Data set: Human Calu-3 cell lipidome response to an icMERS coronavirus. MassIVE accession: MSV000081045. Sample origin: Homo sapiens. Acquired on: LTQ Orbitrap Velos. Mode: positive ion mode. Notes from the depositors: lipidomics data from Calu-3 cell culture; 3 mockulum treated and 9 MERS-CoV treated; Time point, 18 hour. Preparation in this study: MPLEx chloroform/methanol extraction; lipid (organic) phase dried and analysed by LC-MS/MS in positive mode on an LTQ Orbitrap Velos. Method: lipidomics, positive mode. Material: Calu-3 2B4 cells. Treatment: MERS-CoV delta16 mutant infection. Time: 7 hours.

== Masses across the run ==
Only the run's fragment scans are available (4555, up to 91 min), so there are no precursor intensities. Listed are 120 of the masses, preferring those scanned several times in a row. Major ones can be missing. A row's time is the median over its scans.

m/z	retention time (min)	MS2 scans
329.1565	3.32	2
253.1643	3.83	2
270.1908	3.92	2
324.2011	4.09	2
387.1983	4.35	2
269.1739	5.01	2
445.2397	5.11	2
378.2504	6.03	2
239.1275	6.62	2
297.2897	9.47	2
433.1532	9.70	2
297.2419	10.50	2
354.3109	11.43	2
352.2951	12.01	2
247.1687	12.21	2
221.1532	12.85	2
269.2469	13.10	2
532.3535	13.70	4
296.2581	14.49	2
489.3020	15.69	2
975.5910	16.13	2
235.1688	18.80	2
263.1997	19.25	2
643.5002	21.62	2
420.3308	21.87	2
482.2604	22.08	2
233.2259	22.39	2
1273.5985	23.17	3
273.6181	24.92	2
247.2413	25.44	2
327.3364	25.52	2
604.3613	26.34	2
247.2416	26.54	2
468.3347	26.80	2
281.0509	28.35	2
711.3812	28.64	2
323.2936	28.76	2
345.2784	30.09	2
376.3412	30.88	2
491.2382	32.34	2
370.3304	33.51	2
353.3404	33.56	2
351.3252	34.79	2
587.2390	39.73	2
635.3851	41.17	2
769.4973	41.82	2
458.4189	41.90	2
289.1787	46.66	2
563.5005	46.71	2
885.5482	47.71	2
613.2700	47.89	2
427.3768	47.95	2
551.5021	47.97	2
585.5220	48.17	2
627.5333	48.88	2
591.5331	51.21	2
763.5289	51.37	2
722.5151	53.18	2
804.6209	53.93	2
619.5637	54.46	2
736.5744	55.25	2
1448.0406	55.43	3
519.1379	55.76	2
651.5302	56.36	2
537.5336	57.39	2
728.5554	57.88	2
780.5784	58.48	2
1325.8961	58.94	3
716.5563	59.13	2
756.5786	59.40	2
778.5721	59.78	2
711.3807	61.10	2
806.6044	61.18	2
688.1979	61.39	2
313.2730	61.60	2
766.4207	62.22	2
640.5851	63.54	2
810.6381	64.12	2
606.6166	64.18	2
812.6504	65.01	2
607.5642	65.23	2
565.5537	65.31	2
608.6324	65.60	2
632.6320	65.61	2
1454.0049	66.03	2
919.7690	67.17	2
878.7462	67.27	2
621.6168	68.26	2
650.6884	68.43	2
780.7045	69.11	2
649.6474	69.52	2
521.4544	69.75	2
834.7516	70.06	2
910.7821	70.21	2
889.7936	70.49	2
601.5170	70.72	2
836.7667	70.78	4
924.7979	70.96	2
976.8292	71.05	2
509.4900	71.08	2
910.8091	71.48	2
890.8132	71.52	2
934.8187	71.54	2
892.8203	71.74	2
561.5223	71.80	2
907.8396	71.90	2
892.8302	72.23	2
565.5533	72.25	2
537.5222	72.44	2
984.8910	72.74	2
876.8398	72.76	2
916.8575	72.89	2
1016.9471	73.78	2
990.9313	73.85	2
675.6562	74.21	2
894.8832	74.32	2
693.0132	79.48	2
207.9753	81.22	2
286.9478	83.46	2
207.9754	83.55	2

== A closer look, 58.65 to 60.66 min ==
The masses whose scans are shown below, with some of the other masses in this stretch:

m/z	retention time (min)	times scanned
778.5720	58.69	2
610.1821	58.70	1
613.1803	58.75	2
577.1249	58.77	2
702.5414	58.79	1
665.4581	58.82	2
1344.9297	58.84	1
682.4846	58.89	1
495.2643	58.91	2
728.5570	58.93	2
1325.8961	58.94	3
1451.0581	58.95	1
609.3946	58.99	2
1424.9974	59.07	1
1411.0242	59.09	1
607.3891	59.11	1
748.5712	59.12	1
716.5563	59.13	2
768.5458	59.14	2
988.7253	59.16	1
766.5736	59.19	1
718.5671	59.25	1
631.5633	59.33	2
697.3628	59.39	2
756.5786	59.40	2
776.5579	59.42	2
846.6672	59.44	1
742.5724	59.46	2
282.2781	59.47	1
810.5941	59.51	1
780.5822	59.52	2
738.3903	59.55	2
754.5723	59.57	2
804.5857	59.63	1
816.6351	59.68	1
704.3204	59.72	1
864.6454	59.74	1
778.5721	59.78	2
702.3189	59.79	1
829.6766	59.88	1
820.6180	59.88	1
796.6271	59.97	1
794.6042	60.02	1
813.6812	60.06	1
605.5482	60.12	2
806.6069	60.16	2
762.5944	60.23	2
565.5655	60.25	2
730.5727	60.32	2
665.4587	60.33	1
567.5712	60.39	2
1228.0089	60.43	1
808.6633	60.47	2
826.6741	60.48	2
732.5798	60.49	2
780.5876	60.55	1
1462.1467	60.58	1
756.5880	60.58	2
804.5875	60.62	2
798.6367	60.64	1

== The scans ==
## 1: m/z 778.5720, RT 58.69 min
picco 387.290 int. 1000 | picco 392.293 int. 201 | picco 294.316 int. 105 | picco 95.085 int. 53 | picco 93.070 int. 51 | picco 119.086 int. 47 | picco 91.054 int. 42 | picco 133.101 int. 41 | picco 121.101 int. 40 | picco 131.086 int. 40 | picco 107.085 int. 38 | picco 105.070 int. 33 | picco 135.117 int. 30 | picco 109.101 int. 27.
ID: Composition C45H81NO7P+; not identified further. Confidence 1.00.
Annotated peaks: 91.054 C7H7+ | 93.070 C7H9+ | 95.085 C7H11+ | 119.086 C9H11+ | 133.101 C10H13+ | 294.316 C20H40N+ | 387.290 C25H39O3+ | 392.293 C20H43NO4P+

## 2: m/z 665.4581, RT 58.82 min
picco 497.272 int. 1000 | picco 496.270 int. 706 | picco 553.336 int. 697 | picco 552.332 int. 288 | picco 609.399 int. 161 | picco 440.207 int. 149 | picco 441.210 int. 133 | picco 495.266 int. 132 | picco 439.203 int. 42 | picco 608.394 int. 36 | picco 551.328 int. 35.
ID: Ion formula probably C42H64O4P+. What was isolated is the M+2 isotope of that ion.

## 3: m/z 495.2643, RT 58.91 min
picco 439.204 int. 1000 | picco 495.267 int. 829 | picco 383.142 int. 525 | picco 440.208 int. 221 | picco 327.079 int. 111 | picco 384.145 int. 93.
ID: Composition C30H40O4P+; not identified further. Confidence 1.00.
Annotated peaks: 327.079 C18H16O4P+ (C12H24 lost) | 383.142 C22H24O4P+ (C8H16 lost) | 439.204 C26H32O4P+ (C4H8 lost) | 495.267 precursor

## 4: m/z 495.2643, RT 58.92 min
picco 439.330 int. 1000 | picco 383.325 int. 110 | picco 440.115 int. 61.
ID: Composition C30H40O4P+; not identified further. A better scan would help confirm this. Some main peaks are unassigned, so the spectrum may be mixed.

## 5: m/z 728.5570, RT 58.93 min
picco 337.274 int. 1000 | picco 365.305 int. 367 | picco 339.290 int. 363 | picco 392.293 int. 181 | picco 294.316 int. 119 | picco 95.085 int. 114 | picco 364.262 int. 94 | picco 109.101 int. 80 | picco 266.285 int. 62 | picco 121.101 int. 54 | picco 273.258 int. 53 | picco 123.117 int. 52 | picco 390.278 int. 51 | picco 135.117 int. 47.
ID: Likely formula C41H78NO7P ([M+H]+, ion C41H79NO7P+). Confidence 0.99.
Annotated peaks: 95.085 C7H11+ | 109.101 C8H13+ | 121.101 C9H13+ | 123.117 C9H15+ | 135.117 C10H15+ | 266.285 C18H36N+ | 273.258 C20H33+ | 294.316 C20H40N+ | 337.274 C21H37O3+ | 339.290 C21H39O3+ | 364.262 C18H39NO4P+ | 365.305 C23H41O3+ | 390.278 C20H41NO4P+ | 392.293 C20H43NO4P+

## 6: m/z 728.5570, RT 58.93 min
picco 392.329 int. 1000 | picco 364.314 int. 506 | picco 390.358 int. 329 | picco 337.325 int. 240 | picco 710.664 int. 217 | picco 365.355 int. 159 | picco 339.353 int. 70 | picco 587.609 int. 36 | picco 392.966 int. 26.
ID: Composition C41H79NO7P+; not identified further. Confidence 0.98. Likely class: Glycerophospholipids.
Annotated peaks: 390.358 C22H48NO4+ | 392.329 C21H47NO3P+

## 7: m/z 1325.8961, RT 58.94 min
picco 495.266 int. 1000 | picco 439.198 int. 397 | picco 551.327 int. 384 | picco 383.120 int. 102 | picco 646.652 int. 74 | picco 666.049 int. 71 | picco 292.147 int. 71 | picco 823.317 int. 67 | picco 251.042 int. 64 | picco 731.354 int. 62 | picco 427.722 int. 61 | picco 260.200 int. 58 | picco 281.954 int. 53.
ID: Tentatively Tris(2,4-di-tert-butylphenyl)phosphate, CC(C)(C)c1ccc(OP(=O)(Oc2ccc(C(C)(C)C)cc2C(C)(C)C)Oc2ccc(C(C)(C)C)cc2C(C)(C)C)c(C(C)(C)C)c1 (C42H63O4P, [2M+H]+). Another ion of the same compound would help confirm this. Confidence 0.55.

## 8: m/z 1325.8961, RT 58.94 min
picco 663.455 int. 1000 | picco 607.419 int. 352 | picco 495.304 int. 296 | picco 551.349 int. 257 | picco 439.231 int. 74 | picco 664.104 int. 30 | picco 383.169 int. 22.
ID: Ion formula probably C84H127O8P2+. Another ion of the same compound would help confirm this. Some main peaks are unassigned, so the spectrum may be mixed.

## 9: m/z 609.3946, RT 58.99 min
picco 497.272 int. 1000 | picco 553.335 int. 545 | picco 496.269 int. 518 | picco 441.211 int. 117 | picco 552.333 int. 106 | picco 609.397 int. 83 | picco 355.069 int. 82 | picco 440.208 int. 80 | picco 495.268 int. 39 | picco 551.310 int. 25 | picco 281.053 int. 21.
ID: Ion formula probably C38H56O4P+. What was isolated is the M+2 isotope of that ion.

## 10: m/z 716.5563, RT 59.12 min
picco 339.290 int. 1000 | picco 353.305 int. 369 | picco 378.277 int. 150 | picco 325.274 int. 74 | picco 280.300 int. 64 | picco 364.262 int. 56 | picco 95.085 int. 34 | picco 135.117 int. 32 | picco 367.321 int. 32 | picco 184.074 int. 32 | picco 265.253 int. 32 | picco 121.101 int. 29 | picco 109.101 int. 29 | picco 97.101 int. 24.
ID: Likely formula C40H78NO7P ([M+H]+, ion C40H79NO7P+). Confidence 1.00.
Annotated peaks: 280.300 C19H38N+ | 325.274 C20H37O3+ | 339.290 C21H39O3+ | 353.305 C22H41O3+ | 364.262 C18H39NO4P+ | 378.277 C19H41NO4P+

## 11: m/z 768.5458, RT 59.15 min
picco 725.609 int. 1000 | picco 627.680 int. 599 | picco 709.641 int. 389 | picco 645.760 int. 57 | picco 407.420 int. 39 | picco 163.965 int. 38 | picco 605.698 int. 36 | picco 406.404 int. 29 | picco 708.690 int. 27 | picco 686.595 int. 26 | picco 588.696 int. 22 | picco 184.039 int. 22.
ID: Composition C41H80NNaO8P+; not identified further. A better scan would help confirm this. Some main peaks are unassigned, so the spectrum may be mixed.

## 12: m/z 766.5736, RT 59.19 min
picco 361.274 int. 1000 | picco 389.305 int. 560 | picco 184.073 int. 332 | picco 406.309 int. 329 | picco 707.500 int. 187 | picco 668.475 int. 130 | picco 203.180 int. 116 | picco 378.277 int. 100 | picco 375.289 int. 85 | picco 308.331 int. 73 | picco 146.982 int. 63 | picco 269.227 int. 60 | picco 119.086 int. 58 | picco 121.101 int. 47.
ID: Composition C44H81NO7P+; not identified further. Confidence 1.00.
Annotated peaks: 119.086 C9H11+ | 121.101 C9H13+ | 184.073 C5H15NO4P+ | 203.180 C15H23+ | 269.227 C20H29+ | 308.331 C21H42N+ | 361.274 C23H37O3+ | 375.289 C24H39O3+ | 378.277 C19H41NO4P+ | 389.305 C25H41O3+ | 406.309 C21H45NO4P+ | 668.475 C38H69O7P+• | 707.500 C41H72O7P+ (C3H9N lost)

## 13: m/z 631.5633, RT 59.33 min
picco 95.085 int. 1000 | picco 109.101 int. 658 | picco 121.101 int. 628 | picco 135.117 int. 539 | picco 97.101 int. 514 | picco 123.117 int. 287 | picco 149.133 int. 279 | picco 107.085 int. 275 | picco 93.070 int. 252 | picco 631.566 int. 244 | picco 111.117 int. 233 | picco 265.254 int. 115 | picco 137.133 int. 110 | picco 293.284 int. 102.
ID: Composition C41H75O4+; not identified further. Confidence 0.99. Likely class: Glycerolipids.
Annotated peaks: 93.070 C7H9+ | 95.085 C7H11+ | 97.101 C7H13+ | 107.085 C8H11+ | 109.101 C8H13+ | 111.117 C8H15+ | 121.101 C9H13+ | 123.117 C9H15+ | 135.117 C10H15+ | 137.133 C10H17+ | 149.133 C11H17+ | 265.254 C18H33O+ | 293.284 C20H37O+ | 631.566 precursor

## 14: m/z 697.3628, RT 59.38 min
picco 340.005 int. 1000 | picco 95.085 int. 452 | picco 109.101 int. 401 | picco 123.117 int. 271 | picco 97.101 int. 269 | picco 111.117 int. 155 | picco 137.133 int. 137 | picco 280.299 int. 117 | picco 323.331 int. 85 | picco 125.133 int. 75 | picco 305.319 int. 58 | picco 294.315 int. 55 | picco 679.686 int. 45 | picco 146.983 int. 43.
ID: Fragments with one fitting formula: 137.133 C10H17+, 125.133 C9H17+, 123.117 C9H15+, 111.117 C8H15+, 109.101 C8H13+, 97.101 C7H13+, 95.085 C7H11+. No formula scored well. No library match.

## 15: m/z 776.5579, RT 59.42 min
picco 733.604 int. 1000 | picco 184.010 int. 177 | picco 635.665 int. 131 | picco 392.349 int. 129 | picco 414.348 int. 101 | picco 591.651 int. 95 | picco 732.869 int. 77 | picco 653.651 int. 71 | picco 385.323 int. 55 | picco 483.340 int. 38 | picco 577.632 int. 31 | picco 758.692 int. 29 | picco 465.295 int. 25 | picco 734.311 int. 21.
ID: Ion formula probably C45H79NO7P+. A better scan would help confirm this. Some main peaks are unassigned, so the spectrum may be mixed.

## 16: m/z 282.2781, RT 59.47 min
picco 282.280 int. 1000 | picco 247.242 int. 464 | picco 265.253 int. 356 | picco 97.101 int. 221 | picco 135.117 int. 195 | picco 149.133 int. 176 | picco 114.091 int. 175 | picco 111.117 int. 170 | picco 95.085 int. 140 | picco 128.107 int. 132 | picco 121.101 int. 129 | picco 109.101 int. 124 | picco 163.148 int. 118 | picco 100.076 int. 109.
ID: C18H35NO, seen as [M+H]+: FA 18:1 amide.
Annotated peaks: 95.085 C7H11+ (C11H25NO lost) | 97.101 C7H13+ (C11H23NO lost) | 100.076 C5H10NO+ (C13H26 lost) | 109.101 C8H13+ (C10H23NO lost) | 111.117 C8H15+ (C10H21NO lost) | 114.091 C6H12NO+ (C12H24 lost) | 121.101 C9H13+ | 128.107 C7H14NO+ (C11H22 lost) | 135.117 C10H15+ | 149.133 C11H17+ | 247.242 C18H31+ (H2O + NH3 lost) | 265.253 C18H33O+ (NH3 lost) | 282.280 precursor

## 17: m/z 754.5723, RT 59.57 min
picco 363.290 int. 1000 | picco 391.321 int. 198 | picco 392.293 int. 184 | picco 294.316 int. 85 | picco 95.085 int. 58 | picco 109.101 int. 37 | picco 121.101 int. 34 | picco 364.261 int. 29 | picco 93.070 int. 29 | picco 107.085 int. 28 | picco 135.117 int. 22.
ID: Composition C43H81NO7P+; not identified further. Confidence 1.00.
Annotated peaks: 95.085 C7H11+ | 294.316 C20H40N+ | 363.290 C23H39O3+ | 391.321 C25H43O3+ | 392.293 C20H43NO4P+

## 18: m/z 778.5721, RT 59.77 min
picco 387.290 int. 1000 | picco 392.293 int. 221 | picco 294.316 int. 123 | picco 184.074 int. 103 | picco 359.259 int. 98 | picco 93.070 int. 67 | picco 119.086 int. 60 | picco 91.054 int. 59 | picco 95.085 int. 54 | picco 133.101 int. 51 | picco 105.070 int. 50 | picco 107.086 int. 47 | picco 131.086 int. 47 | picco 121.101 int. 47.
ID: Composition C45H81NO7P+; not identified further. Confidence 1.00.
Annotated peaks: 91.054 C7H7+ | 93.070 C7H9+ | 95.085 C7H11+ | 105.070 C8H9+ | 107.086 C8H11+ | 119.086 C9H11+ | 121.101 C9H13+ | 131.086 C10H11+ | 133.101 C10H13+ | 184.074 C5H15NO4P+ | 294.316 C20H40N+ | 359.259 C23H35O3+ | 387.290 C25H39O3+ | 392.293 C20H43NO4P+

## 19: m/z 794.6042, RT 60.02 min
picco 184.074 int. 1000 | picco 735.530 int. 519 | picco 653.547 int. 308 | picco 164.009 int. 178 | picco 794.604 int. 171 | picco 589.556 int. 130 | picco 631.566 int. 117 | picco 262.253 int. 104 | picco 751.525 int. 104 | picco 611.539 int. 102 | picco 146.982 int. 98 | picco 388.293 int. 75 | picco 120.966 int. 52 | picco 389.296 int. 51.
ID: [M+H]+ of PC O-38:5, C46H84NO7P. Confidence 0.91.
Annotated peaks: 184.074 C5H15NO4P+ | 262.253 C18H32N+ | 589.556 C39H73O3+ | 611.539 C41H71O3+ (C5H14NO4P lost) | 631.566 C41H75O4+ (C5H10NO3P lost) | 653.547 C36H78O7P+ (C10H7N lost) | 735.530 C43H76O7P+ (C3H9N lost) | 794.604 precursor

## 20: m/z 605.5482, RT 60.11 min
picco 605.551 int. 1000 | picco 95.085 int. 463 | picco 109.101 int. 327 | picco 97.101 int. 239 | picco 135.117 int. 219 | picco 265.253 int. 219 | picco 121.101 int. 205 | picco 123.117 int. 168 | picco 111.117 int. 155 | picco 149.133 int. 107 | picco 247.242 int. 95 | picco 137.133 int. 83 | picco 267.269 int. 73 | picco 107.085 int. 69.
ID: Likely formula C39H74O5 ([M+H-H2O]+, ion C39H73O4+). Confidence 0.95.
Annotated peaks: 95.085 C7H11+ | 97.101 C7H13+ | 107.085 C8H11+ | 109.101 C8H13+ | 111.117 C8H15+ | 121.101 C9H13+ | 123.117 C9H15+ | 135.117 C10H15+ | 137.133 C10H17+ | 149.133 C11H17+ | 247.242 C18H31+ | 265.253 C18H33O+ | 267.269 C18H35O+ | 605.551 precursor

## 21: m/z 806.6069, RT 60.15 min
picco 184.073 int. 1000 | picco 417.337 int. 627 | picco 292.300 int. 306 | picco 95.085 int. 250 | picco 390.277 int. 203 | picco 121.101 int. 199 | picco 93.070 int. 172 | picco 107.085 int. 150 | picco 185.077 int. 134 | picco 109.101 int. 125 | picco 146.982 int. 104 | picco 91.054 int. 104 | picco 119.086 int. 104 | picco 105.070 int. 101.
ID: Composition C47H85NO7P+; not identified further. Confidence 0.92. Likely class: Glycerophospholipids.
Annotated peaks: 91.054 C7H7+ | 93.070 C7H9+ | 95.085 C7H11+ | 105.070 C8H9+ | 107.085 C8H11+ | 109.101 C8H13+ | 119.086 C9H11+ | 121.101 C9H13+ | 184.073 C5H15NO4P+ | 292.300 C20H38N+ | 390.277 C20H41NO4P+ | 417.337 C27H45O3+

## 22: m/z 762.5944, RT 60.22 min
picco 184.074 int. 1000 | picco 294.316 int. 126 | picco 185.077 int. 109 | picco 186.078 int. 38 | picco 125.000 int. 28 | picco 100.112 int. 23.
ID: [M+H]+ of PC 34:0, C42H84NO8P (rule-based lipid annotation).
Annotated peaks: 184.074 C5H15NO4P+ | 294.316 C20H40N+

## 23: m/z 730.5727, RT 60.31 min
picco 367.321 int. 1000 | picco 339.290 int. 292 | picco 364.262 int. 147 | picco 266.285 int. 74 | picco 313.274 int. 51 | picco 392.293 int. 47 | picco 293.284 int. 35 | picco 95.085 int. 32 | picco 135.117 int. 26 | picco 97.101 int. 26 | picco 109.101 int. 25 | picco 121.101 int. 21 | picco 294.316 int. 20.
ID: Composition C41H81NO7P+; not identified further. Confidence 0.99. Likely class: Glycerophospholipids.
Annotated peaks: 266.285 C18H36N+ | 313.274 C19H37O3+ | 339.290 C21H39O3+ | 364.262 C18H39NO4P+ | 367.321 C23H43O3+ | 392.293 C20H43NO4P+

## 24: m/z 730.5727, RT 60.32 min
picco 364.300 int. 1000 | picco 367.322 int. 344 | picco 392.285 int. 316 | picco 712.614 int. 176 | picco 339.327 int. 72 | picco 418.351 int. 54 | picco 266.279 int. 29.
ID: Composition C41H81NO7P+; not identified further. Confidence 0.94. Likely class: Glycerophospholipids.
Annotated peaks: 339.327 C22H43O2+ | 364.300 C26H38N+ | 367.322 C23H43O3+

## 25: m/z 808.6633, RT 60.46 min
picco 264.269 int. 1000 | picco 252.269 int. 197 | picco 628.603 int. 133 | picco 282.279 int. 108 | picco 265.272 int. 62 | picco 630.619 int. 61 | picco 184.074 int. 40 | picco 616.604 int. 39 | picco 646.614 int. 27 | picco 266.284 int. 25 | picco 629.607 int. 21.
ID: The fragments point to hexosylceramide: HexCer 18:1;O2/24:2, C48H89NO8, [M+H]+.
Annotated peaks: 252.269 C17H34N+ | 264.269 C18H34N+ | 282.279 C18H36NO+ | 628.603 C42H78NO2+ (C6H12O6 lost) | 630.619 C42H80NO2+ (C6H10O6 lost)

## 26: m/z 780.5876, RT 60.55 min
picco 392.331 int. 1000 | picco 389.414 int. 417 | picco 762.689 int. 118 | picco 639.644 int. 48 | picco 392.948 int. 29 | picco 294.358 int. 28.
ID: Composition C45H83NO7P+; not identified further. Confidence 0.94.
Annotated peaks: 389.414 C28H53+ | 392.331 C28H42N+

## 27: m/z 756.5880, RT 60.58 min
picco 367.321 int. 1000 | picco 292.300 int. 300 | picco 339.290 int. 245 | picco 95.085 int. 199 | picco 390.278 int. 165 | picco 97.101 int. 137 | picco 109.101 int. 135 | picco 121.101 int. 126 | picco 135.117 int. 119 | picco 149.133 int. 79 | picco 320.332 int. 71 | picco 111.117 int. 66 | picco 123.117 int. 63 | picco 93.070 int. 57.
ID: Composition C43H83NO7P+; not identified further. Confidence 0.99.
Annotated peaks: 93.070 C7H9+ | 95.085 C7H11+ | 97.101 C7H13+ | 109.101 C8H13+ | 111.117 C8H15+ | 121.101 C9H13+ | 123.117 C9H15+ | 135.117 C10H15+ | 149.133 C11H17+ | 292.300 C20H38N+ | 320.332 C22H42N+ | 339.290 C21H39O3+ | 367.321 C23H43O3+ | 390.278 C20H41NO4P+

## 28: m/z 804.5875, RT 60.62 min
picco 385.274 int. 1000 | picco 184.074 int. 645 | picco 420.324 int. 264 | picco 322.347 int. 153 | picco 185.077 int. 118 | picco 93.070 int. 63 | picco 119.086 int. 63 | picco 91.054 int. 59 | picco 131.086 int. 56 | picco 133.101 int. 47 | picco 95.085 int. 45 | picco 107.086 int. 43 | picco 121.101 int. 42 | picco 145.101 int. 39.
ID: Composition C47H83NO7P+; not identified further. Confidence 1.00.
Annotated peaks: 91.054 C7H7+ | 93.070 C7H9+ | 95.085 C7H11+ | 107.086 C8H11+ | 119.086 C9H11+ | 121.101 C9H13+ | 131.086 C10H11+ | 133.101 C10H13+ | 184.074 C5H15NO4P+ | 322.347 C22H44N+ | 385.274 C25H37O3+ | 420.324 C22H47NO4P+

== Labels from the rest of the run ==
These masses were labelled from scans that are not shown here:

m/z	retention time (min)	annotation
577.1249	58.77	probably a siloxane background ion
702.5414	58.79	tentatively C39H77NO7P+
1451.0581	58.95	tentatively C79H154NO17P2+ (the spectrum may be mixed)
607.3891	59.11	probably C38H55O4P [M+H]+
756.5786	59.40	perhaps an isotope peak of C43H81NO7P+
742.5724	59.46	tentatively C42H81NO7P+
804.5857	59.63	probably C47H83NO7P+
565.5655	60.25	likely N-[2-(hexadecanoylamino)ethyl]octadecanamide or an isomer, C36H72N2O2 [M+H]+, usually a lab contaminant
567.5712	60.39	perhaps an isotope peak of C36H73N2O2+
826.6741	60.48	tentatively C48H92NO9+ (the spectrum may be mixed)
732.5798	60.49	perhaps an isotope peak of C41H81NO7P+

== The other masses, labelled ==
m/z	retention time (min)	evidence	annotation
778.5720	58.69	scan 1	C45H81NO7P+
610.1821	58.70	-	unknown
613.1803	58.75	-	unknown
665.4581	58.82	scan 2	perhaps an isotope peak of C42H64O4P+
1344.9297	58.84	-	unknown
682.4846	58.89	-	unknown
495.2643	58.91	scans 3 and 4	C30H40O4P+
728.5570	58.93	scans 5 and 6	probably C41H78NO7P [M+H]+
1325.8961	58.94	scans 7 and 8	tentatively Tris(2,4-di-tert-butylphenyl)phosphate, C42H63O4P [2M+H]+, usually a lab contaminant
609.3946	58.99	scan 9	perhaps an isotope peak of C38H56O4P+
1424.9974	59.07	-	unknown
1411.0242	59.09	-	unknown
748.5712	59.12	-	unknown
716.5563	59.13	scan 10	probably C40H78NO7P [M+H]+
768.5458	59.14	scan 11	probably C41H80NNaO8P+ (the spectrum may be mixed)
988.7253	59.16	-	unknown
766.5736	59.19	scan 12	C44H81NO7P+
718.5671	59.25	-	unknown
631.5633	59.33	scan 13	C41H75O4+
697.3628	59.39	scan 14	unknown
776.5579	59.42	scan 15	tentatively C45H79NO7P+ (the spectrum may be mixed)
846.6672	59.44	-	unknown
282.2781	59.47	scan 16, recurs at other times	putatively FA 18:1 amide, C18H35NO [M+H]+, usually a lab contaminant (perhaps background, or a peak's tail)
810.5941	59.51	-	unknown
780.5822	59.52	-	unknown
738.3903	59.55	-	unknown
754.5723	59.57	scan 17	C43H81NO7P+
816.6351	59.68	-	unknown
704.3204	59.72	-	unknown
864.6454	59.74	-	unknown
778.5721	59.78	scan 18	C45H81NO7P+
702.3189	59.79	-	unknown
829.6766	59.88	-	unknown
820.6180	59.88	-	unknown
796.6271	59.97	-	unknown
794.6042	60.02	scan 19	PC O-38:5, C46H84NO7P [M+H]+
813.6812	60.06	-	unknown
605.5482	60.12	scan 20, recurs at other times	probably C39H74O5 [M+H-H2O]+ (perhaps background, or a peak's tail)
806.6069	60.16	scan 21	C47H85NO7P+
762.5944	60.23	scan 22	PC 34:0, C42H84NO8P [M+H]+
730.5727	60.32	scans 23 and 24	C41H81NO7P+
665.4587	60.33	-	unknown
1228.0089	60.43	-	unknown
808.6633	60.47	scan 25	HexCer 18:1;O2/24:2, C48H89NO8 [M+H]+
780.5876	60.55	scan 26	C45H83NO7P+
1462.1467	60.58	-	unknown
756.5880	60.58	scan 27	C43H83NO7P+
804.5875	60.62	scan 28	C47H83NO7P+
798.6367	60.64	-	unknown